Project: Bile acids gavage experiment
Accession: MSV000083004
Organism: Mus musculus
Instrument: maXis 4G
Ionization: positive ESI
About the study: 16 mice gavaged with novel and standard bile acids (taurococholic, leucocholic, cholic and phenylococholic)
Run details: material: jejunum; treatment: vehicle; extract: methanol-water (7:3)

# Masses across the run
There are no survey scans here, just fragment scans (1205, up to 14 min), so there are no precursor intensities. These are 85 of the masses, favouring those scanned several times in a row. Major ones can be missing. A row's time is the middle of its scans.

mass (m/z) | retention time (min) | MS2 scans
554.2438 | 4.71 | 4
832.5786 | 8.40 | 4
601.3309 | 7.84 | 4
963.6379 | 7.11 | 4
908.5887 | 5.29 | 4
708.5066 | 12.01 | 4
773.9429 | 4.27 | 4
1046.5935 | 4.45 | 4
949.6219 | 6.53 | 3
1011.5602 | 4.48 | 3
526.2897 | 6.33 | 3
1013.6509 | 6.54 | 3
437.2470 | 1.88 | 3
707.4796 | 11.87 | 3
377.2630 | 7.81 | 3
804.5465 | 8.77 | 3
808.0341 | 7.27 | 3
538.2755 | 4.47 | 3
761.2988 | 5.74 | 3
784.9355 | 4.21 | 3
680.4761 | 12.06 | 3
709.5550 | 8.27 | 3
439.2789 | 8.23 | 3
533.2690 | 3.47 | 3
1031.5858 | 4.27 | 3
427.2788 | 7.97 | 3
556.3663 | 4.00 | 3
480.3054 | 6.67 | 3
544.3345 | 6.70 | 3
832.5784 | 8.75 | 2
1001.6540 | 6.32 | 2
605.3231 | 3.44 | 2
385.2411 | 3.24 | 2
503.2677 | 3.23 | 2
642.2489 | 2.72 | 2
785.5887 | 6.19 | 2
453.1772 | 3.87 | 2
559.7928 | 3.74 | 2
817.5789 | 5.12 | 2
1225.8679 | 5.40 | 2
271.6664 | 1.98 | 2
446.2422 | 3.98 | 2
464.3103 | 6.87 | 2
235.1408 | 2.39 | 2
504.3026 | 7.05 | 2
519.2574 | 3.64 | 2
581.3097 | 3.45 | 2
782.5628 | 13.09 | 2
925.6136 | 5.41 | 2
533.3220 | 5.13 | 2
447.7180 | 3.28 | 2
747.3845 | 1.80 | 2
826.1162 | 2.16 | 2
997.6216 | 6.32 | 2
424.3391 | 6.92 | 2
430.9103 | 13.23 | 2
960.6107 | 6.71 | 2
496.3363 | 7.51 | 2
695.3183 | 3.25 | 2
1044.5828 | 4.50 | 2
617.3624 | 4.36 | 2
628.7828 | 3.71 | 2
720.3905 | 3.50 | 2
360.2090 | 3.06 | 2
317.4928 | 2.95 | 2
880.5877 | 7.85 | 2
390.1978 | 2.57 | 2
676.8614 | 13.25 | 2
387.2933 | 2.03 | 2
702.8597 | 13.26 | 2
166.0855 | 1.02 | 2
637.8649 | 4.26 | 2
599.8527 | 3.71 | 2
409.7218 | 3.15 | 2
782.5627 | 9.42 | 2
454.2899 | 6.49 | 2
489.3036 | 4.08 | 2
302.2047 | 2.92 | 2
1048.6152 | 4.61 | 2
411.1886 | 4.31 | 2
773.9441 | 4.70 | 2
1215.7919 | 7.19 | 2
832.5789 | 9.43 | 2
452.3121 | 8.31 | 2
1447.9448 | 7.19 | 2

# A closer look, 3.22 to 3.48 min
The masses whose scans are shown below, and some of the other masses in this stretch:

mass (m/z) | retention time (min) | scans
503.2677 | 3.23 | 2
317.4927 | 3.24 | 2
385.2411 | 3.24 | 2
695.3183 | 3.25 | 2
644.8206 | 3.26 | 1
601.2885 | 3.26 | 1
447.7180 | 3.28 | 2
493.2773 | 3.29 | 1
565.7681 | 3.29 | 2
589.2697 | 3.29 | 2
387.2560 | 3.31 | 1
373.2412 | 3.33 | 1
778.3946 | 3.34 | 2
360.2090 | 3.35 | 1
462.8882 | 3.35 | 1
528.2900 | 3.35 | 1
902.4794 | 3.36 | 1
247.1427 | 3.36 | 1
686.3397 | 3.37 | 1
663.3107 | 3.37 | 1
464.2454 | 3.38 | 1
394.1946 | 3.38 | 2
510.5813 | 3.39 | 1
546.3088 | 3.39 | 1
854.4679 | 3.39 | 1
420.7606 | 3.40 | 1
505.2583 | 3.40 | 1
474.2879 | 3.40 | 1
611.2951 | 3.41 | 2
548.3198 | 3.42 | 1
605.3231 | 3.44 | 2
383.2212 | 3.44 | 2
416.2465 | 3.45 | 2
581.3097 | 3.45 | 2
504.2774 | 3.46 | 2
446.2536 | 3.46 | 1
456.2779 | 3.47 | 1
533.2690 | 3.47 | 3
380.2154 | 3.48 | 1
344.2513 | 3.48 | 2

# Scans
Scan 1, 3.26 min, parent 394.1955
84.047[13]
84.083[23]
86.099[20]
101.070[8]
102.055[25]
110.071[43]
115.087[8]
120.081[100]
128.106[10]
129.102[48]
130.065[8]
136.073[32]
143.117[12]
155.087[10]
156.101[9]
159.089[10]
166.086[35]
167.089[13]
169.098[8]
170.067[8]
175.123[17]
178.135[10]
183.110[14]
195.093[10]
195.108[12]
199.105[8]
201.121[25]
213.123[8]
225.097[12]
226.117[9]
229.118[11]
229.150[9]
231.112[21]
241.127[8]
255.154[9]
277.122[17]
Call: Likely Glu-Val-Phe, CC(C)C(NC(=O)C(N)CCC(=O)O)C(=O)NC(Cc1ccccc1)C(=O)O or a close isomer (C19H27N3O6, [M+H]+). Estimated probability 0.88. Class: Polypeptides.
Chance of each structure for C19H27N3O6 [M+H]+: Glu-Val-Phe, CC(C)C(NC(=O)C(N)CCC(=O)O)C(=O)NC(Cc1ccccc1)C(=O)O: 8%; Glu-Phe-Val, CC(C)C(NC(=O)C(Cc1ccccc1)NC(=O)C(N)CCC(=O)O)C(=O)O: 8%; not listed: 84%
Peak formulas, by exact mass: m/z 102.055 C4H8NO2+; m/z 110.071 C5H8N3+; m/z 115.087 C5H11N2O+; m/z 120.081 C8H10N+; m/z 129.102 C6H13N2O+; m/z 130.065 C9H8N+; m/z 143.117 C7H15N2O+; m/z 156.101 C8H14NO2+; m/z 166.086 C9H12NO2+; m/z 169.098 C8H13N2O2+; m/z 170.067 C4H12NO6+; m/z 175.123 C11H15N2+; m/z 178.135 C10H16N3+; m/z 213.123 C10H17N2O3+ (loss of C9H11NO3); m/z 229.118 C10H17N2O4+ (loss of C9H11NO2); m/z 231.112 C13H15N2O2+ (loss of C6H13NO4); m/z 255.154 C9H23N2O6+ (loss of C10H5N); m/z 277.122 C17H15N3O+•

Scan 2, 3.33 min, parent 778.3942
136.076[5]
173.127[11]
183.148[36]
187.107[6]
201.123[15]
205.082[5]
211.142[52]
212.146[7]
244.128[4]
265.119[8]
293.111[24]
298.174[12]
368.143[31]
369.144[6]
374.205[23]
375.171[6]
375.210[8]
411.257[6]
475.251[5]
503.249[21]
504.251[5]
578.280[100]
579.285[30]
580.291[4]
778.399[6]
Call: Likely formula C36H55N7O12 ([M+H]+, ion C36H56N7O12+). Estimated probability 0.97.
Peak formulas, by exact mass: m/z 136.076 C8H10NO+; m/z 187.107 C8H15N2O3+; m/z 201.123 C9H17N2O3+; m/z 205.082 C7H13N2O5+; m/z 211.142 C9H17N5O+•; m/z 778.399 precursor

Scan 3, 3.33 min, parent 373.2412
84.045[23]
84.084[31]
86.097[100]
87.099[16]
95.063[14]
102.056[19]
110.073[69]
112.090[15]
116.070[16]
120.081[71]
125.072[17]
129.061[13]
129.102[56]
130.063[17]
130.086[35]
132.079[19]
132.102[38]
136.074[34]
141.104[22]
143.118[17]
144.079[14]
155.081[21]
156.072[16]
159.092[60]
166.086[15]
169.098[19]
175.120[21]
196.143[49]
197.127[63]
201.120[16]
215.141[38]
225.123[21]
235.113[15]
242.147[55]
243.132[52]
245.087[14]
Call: Best ion formula, uncertain: C17H33N4O5+. Estimated probability 0.59.
Chance of each structure for C17H32N4O5 [M+H]+: Gln-Ile-Leu, CCC(C)C(NC(=O)C(N)CCC(N)=O)C(=O)NC(CC(C)C)C(=O)O: 15%; Leu-Gln-Ile, CCC(C)C(NC(=O)C(CCC(N)=O)NC(=O)C(N)CC(C)C)C(=O)O: 9%; Gln-Ile-Ile, CCC(C)C(NC(=O)C(NC(=O)C(N)CCC(N)=O)C(C)CC)C(=O)O: 7%; Leu-Gln-Leu, CC(C)CC(N)C(=O)NC(CCC(N)=O)C(=O)NC(CC(C)C)C(=O)O: 6%; Gln-Leu-Ile, CCC(C)C(NC(=O)C(CC(C)C)NC(=O)C(N)CCC(N)=O)C(=O)O: 4%; not listed: 59%
Peak formulas, by exact mass: m/z 84.045 C4H6NO+; m/z 86.097 C5H12N+; m/z 102.056 C4H8NO2+; m/z 120.081 C8H10N+; m/z 129.102 C6H13N2O+; m/z 130.086 C6H12NO2+; m/z 132.102 C6H14NO2+; m/z 136.074 C6H8N4+•; m/z 143.118 C7H15N2O+; m/z 155.081 C7H11N2O2+; m/z 159.092 C10H11N2+; m/z 166.086 C9H12NO2+; m/z 169.098 C8H13N2O2+; m/z 225.123 C11H17N2O3+ (loss of C6H16N2O2); m/z 245.087 C8H13N4O5+ (loss of C9H20)

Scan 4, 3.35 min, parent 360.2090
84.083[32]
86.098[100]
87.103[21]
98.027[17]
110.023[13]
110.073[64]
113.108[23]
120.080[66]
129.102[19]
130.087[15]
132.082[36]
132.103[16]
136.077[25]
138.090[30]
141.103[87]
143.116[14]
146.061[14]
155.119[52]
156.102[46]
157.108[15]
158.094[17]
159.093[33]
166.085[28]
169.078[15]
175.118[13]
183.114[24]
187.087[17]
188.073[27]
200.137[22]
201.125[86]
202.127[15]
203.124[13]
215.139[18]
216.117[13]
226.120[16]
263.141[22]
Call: Best ion formula, uncertain: C16H30N3O6+. A better scan would help confirm this.

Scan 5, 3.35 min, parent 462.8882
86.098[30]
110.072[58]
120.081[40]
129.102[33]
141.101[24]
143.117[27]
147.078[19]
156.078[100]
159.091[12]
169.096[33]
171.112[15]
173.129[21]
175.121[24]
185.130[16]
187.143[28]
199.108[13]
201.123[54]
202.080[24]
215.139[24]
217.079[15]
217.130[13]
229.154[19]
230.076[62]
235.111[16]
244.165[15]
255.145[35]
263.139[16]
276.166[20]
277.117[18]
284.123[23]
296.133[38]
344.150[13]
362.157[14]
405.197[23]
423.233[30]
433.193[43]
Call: By mass alone: 159.091 C10H11N2+, 120.081 C8H10N+. No confident formula. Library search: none.

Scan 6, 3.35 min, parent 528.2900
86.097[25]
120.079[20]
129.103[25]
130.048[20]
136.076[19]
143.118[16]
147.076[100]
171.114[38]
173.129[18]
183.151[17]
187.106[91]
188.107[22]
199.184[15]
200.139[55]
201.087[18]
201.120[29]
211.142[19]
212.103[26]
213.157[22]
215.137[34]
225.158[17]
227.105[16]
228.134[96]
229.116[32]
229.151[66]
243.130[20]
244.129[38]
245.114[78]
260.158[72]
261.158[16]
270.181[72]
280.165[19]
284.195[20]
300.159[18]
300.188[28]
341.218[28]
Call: By mass alone: 147.076 C5H11N2O3+, 143.118 C7H15N2O+, 136.076 C8H10NO+, 129.103 C6H13N2O+, 86.097 C5H12N+. No confident formula. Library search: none.

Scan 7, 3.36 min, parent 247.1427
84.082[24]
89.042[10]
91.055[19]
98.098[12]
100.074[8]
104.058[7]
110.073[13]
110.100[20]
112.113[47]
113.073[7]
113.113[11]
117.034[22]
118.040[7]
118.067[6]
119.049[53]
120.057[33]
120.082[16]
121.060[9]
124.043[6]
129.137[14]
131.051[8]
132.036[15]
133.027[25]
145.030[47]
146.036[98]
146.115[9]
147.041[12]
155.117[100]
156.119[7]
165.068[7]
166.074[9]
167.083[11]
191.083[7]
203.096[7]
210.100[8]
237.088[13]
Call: Best ion formula, uncertain: C14H19N2O2+. A better scan would help confirm this. Estimated probability 0.78.
Peak formulas, by exact mass: m/z 91.055 C7H7+ (loss of C7H12N2O2); m/z 117.034 C8H5O+ (loss of C6H14N2O); m/z 119.049 C8H7O+ (loss of C6H12N2O); m/z 120.057 C8H8O+•; m/z 146.036 C9H6O2+•; m/z 155.117 C8H15N2O+ (loss of C6H4O)

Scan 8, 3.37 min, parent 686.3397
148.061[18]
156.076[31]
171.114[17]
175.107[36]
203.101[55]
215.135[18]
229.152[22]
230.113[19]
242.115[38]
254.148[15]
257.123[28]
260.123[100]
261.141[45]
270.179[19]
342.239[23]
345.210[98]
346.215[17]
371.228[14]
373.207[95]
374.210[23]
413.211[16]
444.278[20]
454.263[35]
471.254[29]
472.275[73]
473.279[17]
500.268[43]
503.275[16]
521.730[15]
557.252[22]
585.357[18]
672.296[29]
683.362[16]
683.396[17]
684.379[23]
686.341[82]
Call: By mass alone: 156.076 C6H10N3O2+. No confident formula. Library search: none.

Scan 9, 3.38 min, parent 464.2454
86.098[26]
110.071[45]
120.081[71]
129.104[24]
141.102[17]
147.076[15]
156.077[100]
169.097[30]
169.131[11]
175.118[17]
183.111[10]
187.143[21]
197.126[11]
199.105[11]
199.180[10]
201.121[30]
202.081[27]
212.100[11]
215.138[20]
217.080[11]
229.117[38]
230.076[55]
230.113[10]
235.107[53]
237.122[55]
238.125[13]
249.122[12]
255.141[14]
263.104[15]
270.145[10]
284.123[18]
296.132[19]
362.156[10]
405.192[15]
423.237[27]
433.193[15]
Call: By mass alone: 147.076 C5H11N2O3+, 120.081 C8H10N+. No confident formula. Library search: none.

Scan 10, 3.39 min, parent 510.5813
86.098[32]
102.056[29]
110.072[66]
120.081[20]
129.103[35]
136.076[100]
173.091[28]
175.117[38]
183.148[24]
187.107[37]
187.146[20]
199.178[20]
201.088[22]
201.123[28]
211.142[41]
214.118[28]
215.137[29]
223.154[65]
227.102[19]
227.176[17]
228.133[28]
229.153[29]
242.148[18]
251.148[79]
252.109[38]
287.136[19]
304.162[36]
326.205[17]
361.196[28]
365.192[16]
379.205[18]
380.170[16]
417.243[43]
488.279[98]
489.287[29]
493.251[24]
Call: By mass alone: 173.091 C7H13N2O3+, 136.076 C8H10NO+, 129.103 C6H13N2O+, 120.081 C8H10N+. No confident formula. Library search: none.

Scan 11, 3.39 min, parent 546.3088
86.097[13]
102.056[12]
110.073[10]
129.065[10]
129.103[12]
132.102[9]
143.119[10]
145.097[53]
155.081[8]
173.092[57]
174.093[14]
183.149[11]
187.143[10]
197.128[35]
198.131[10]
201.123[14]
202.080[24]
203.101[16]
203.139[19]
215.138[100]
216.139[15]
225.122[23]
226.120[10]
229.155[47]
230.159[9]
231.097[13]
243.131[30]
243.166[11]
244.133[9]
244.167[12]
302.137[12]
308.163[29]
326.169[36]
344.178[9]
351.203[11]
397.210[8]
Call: Likely formula C24H43N5O9 ([M+H]+, ion C24H44N5O9+). Estimated probability 0.93.
Peak formulas, by exact mass: m/z 86.097 C5H12N+; m/z 129.065 C5H9N2O2+; m/z 129.103 C6H13N2O+; m/z 132.102 C6H14NO2+; m/z 145.097 C6H13N2O2+; m/z 155.081 C7H11N2O2+; m/z 173.092 C7H13N2O3+; m/z 183.149 C10H19N2O+; m/z 197.128 C10H17N2O2+; m/z 201.123 C9H17N2O3+; m/z 203.139 C9H19N2O3+; m/z 229.155 C11H21N2O3+; m/z 231.097 C9H15N2O5+; m/z 243.131 C6H19N4O6+; m/z 302.137 C14H22O7+•; m/z 308.163 C17H24O5+•; m/z 344.178 C10H26N5O8+

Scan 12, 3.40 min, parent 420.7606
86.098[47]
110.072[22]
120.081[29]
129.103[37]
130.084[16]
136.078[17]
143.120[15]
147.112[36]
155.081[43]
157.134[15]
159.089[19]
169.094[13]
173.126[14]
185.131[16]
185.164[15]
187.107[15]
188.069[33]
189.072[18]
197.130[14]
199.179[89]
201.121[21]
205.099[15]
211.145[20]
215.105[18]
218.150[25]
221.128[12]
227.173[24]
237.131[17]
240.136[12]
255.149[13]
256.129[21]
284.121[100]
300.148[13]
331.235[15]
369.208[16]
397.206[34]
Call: By mass alone: 157.134 C8H17N2O+, 129.103 C6H13N2O+, 120.081 C8H10N+. No confident formula. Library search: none.

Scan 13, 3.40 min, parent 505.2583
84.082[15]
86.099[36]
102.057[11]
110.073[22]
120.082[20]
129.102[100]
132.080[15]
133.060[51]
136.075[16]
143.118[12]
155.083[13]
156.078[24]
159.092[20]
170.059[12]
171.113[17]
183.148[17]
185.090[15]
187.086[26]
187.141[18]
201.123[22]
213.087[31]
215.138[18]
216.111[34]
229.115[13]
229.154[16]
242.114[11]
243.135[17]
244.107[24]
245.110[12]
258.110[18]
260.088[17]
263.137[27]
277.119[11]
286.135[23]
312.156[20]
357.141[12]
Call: By mass alone: 159.092 C10H11N2+, 132.080 C9H10N+, 129.102 C6H13N2O+, 84.082 C5H10N+. No confident formula. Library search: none.

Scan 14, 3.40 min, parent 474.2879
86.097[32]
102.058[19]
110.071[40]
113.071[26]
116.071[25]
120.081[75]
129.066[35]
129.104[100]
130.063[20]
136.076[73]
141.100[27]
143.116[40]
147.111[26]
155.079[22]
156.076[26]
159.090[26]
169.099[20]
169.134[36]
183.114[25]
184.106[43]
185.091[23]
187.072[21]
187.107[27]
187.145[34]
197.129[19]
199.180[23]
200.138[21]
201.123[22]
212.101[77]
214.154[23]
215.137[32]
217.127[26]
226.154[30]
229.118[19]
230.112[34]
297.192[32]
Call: By mass alone: 169.134 C9H17N2O+, 156.076 C6H10N3O2+, 136.076 C8H10NO+, 129.066 C5H9N2O2+, 120.081 C8H10N+, 116.071 C5H10NO2+, 113.071 C5H9N2O+, 110.071 C5H8N3+. No confident formula. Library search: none.

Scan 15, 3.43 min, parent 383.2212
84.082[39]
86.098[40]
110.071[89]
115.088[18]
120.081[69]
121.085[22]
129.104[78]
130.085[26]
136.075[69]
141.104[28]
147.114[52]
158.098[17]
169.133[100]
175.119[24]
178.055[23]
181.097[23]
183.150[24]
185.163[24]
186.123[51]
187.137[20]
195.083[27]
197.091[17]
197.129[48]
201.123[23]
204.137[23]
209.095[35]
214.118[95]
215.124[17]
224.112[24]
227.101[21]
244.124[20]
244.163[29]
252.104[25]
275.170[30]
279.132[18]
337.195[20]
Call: By mass alone: 120.081 C8H10N+. No confident formula. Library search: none.

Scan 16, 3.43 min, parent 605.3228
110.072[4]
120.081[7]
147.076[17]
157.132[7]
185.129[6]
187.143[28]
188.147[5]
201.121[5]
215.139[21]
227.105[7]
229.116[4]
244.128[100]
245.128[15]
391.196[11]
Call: Likely formula C29H44N6O8 ([M+H]+, ion C29H45N6O8+). Estimated probability 0.93.
Peak formulas, by exact mass: m/z 120.081 C8H10N+; m/z 147.076 C5H11N2O3+; m/z 185.129 C9H17N2O2+; m/z 187.143 C9H19N2O2+; m/z 215.139 C10H19N2O3+; m/z 227.105 C11H11N6+; m/z 244.128 C10H18N3O4+; m/z 245.128 C14H17N2O2+; m/z 391.196 C19H27N4O5+

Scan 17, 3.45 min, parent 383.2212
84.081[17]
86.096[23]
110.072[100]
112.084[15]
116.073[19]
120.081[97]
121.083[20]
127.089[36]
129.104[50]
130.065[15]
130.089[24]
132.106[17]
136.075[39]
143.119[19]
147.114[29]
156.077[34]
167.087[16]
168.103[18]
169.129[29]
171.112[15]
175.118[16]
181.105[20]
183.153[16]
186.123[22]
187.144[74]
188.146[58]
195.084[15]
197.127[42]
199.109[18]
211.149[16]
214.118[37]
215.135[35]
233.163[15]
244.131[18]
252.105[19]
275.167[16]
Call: By mass alone: 130.065 C9H8N+, 120.081 C8H10N+, 86.096 C5H12N+, 84.081 C5H10N+. No confident formula. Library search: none.

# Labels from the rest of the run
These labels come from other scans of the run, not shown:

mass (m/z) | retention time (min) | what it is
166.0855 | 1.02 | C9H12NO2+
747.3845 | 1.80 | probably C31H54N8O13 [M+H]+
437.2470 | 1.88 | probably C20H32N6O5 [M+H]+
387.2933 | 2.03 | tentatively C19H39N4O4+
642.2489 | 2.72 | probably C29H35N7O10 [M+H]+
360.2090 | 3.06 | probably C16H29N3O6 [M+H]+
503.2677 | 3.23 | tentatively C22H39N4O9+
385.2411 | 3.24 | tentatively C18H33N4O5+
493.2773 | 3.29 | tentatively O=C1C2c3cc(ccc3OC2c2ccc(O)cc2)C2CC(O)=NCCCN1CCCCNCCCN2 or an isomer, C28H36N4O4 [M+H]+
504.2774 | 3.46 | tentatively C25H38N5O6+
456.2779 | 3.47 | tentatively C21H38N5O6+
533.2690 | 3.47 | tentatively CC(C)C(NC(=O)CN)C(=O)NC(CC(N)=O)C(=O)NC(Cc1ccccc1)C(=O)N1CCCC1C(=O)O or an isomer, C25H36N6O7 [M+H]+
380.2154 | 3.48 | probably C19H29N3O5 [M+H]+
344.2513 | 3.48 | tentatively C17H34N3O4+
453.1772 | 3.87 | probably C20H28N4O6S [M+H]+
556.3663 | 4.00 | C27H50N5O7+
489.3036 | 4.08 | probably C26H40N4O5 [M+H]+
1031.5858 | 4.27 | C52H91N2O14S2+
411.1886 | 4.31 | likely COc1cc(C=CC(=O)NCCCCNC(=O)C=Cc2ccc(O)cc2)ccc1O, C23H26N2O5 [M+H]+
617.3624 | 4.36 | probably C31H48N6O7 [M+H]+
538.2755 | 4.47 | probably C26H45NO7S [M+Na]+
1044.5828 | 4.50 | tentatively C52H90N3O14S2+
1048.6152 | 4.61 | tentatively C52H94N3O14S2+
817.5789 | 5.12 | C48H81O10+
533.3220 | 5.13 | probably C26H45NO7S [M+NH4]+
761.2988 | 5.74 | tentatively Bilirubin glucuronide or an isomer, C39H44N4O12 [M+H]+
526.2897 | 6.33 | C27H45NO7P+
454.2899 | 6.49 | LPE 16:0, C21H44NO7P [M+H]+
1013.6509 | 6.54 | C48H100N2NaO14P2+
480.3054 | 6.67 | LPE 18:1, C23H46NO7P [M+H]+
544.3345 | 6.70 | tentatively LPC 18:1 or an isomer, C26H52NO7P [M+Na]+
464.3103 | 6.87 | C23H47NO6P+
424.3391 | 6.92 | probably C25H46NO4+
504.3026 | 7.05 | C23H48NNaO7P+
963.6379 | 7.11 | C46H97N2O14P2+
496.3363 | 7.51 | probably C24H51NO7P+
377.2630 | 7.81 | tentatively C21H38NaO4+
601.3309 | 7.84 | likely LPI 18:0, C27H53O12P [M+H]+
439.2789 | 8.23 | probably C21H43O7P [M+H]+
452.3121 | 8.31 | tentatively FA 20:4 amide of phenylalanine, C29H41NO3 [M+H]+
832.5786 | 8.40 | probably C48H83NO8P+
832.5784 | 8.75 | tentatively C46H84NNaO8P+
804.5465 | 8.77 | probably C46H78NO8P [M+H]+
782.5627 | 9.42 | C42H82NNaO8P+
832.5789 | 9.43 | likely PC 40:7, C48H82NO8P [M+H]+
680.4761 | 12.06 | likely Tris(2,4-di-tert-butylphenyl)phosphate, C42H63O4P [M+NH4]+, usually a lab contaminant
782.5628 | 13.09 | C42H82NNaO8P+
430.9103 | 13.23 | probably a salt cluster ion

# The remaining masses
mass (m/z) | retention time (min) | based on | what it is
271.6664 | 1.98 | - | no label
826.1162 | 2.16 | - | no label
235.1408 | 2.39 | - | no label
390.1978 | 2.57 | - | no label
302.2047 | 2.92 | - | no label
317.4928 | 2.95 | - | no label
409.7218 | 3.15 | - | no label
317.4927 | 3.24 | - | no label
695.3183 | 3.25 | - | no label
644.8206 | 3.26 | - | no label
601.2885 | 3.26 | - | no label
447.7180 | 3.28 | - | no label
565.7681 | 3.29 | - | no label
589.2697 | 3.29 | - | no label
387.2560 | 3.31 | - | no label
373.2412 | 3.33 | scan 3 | tentatively C17H33N4O5+
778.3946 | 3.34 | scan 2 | probably C36H55N7O12 [M+H]+
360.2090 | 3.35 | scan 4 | tentatively C16H30N3O6+
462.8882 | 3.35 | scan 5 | no label
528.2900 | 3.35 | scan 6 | no label
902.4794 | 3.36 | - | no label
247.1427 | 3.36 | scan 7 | tentatively C14H19N2O2+
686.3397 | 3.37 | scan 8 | no label
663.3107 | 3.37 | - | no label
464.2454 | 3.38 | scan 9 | no label
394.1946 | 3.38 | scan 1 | likely Glu-Val-Phe or an isomer, C19H27N3O6 [M+H]+
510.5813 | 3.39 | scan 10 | no label
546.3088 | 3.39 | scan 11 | probably C24H43N5O9 [M+H]+
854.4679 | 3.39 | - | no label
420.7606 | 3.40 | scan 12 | no label
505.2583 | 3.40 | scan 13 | no label
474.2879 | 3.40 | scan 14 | no label
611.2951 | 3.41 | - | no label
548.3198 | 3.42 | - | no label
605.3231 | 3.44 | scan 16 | probably C29H44N6O8 [M+H]+
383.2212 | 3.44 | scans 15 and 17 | no label
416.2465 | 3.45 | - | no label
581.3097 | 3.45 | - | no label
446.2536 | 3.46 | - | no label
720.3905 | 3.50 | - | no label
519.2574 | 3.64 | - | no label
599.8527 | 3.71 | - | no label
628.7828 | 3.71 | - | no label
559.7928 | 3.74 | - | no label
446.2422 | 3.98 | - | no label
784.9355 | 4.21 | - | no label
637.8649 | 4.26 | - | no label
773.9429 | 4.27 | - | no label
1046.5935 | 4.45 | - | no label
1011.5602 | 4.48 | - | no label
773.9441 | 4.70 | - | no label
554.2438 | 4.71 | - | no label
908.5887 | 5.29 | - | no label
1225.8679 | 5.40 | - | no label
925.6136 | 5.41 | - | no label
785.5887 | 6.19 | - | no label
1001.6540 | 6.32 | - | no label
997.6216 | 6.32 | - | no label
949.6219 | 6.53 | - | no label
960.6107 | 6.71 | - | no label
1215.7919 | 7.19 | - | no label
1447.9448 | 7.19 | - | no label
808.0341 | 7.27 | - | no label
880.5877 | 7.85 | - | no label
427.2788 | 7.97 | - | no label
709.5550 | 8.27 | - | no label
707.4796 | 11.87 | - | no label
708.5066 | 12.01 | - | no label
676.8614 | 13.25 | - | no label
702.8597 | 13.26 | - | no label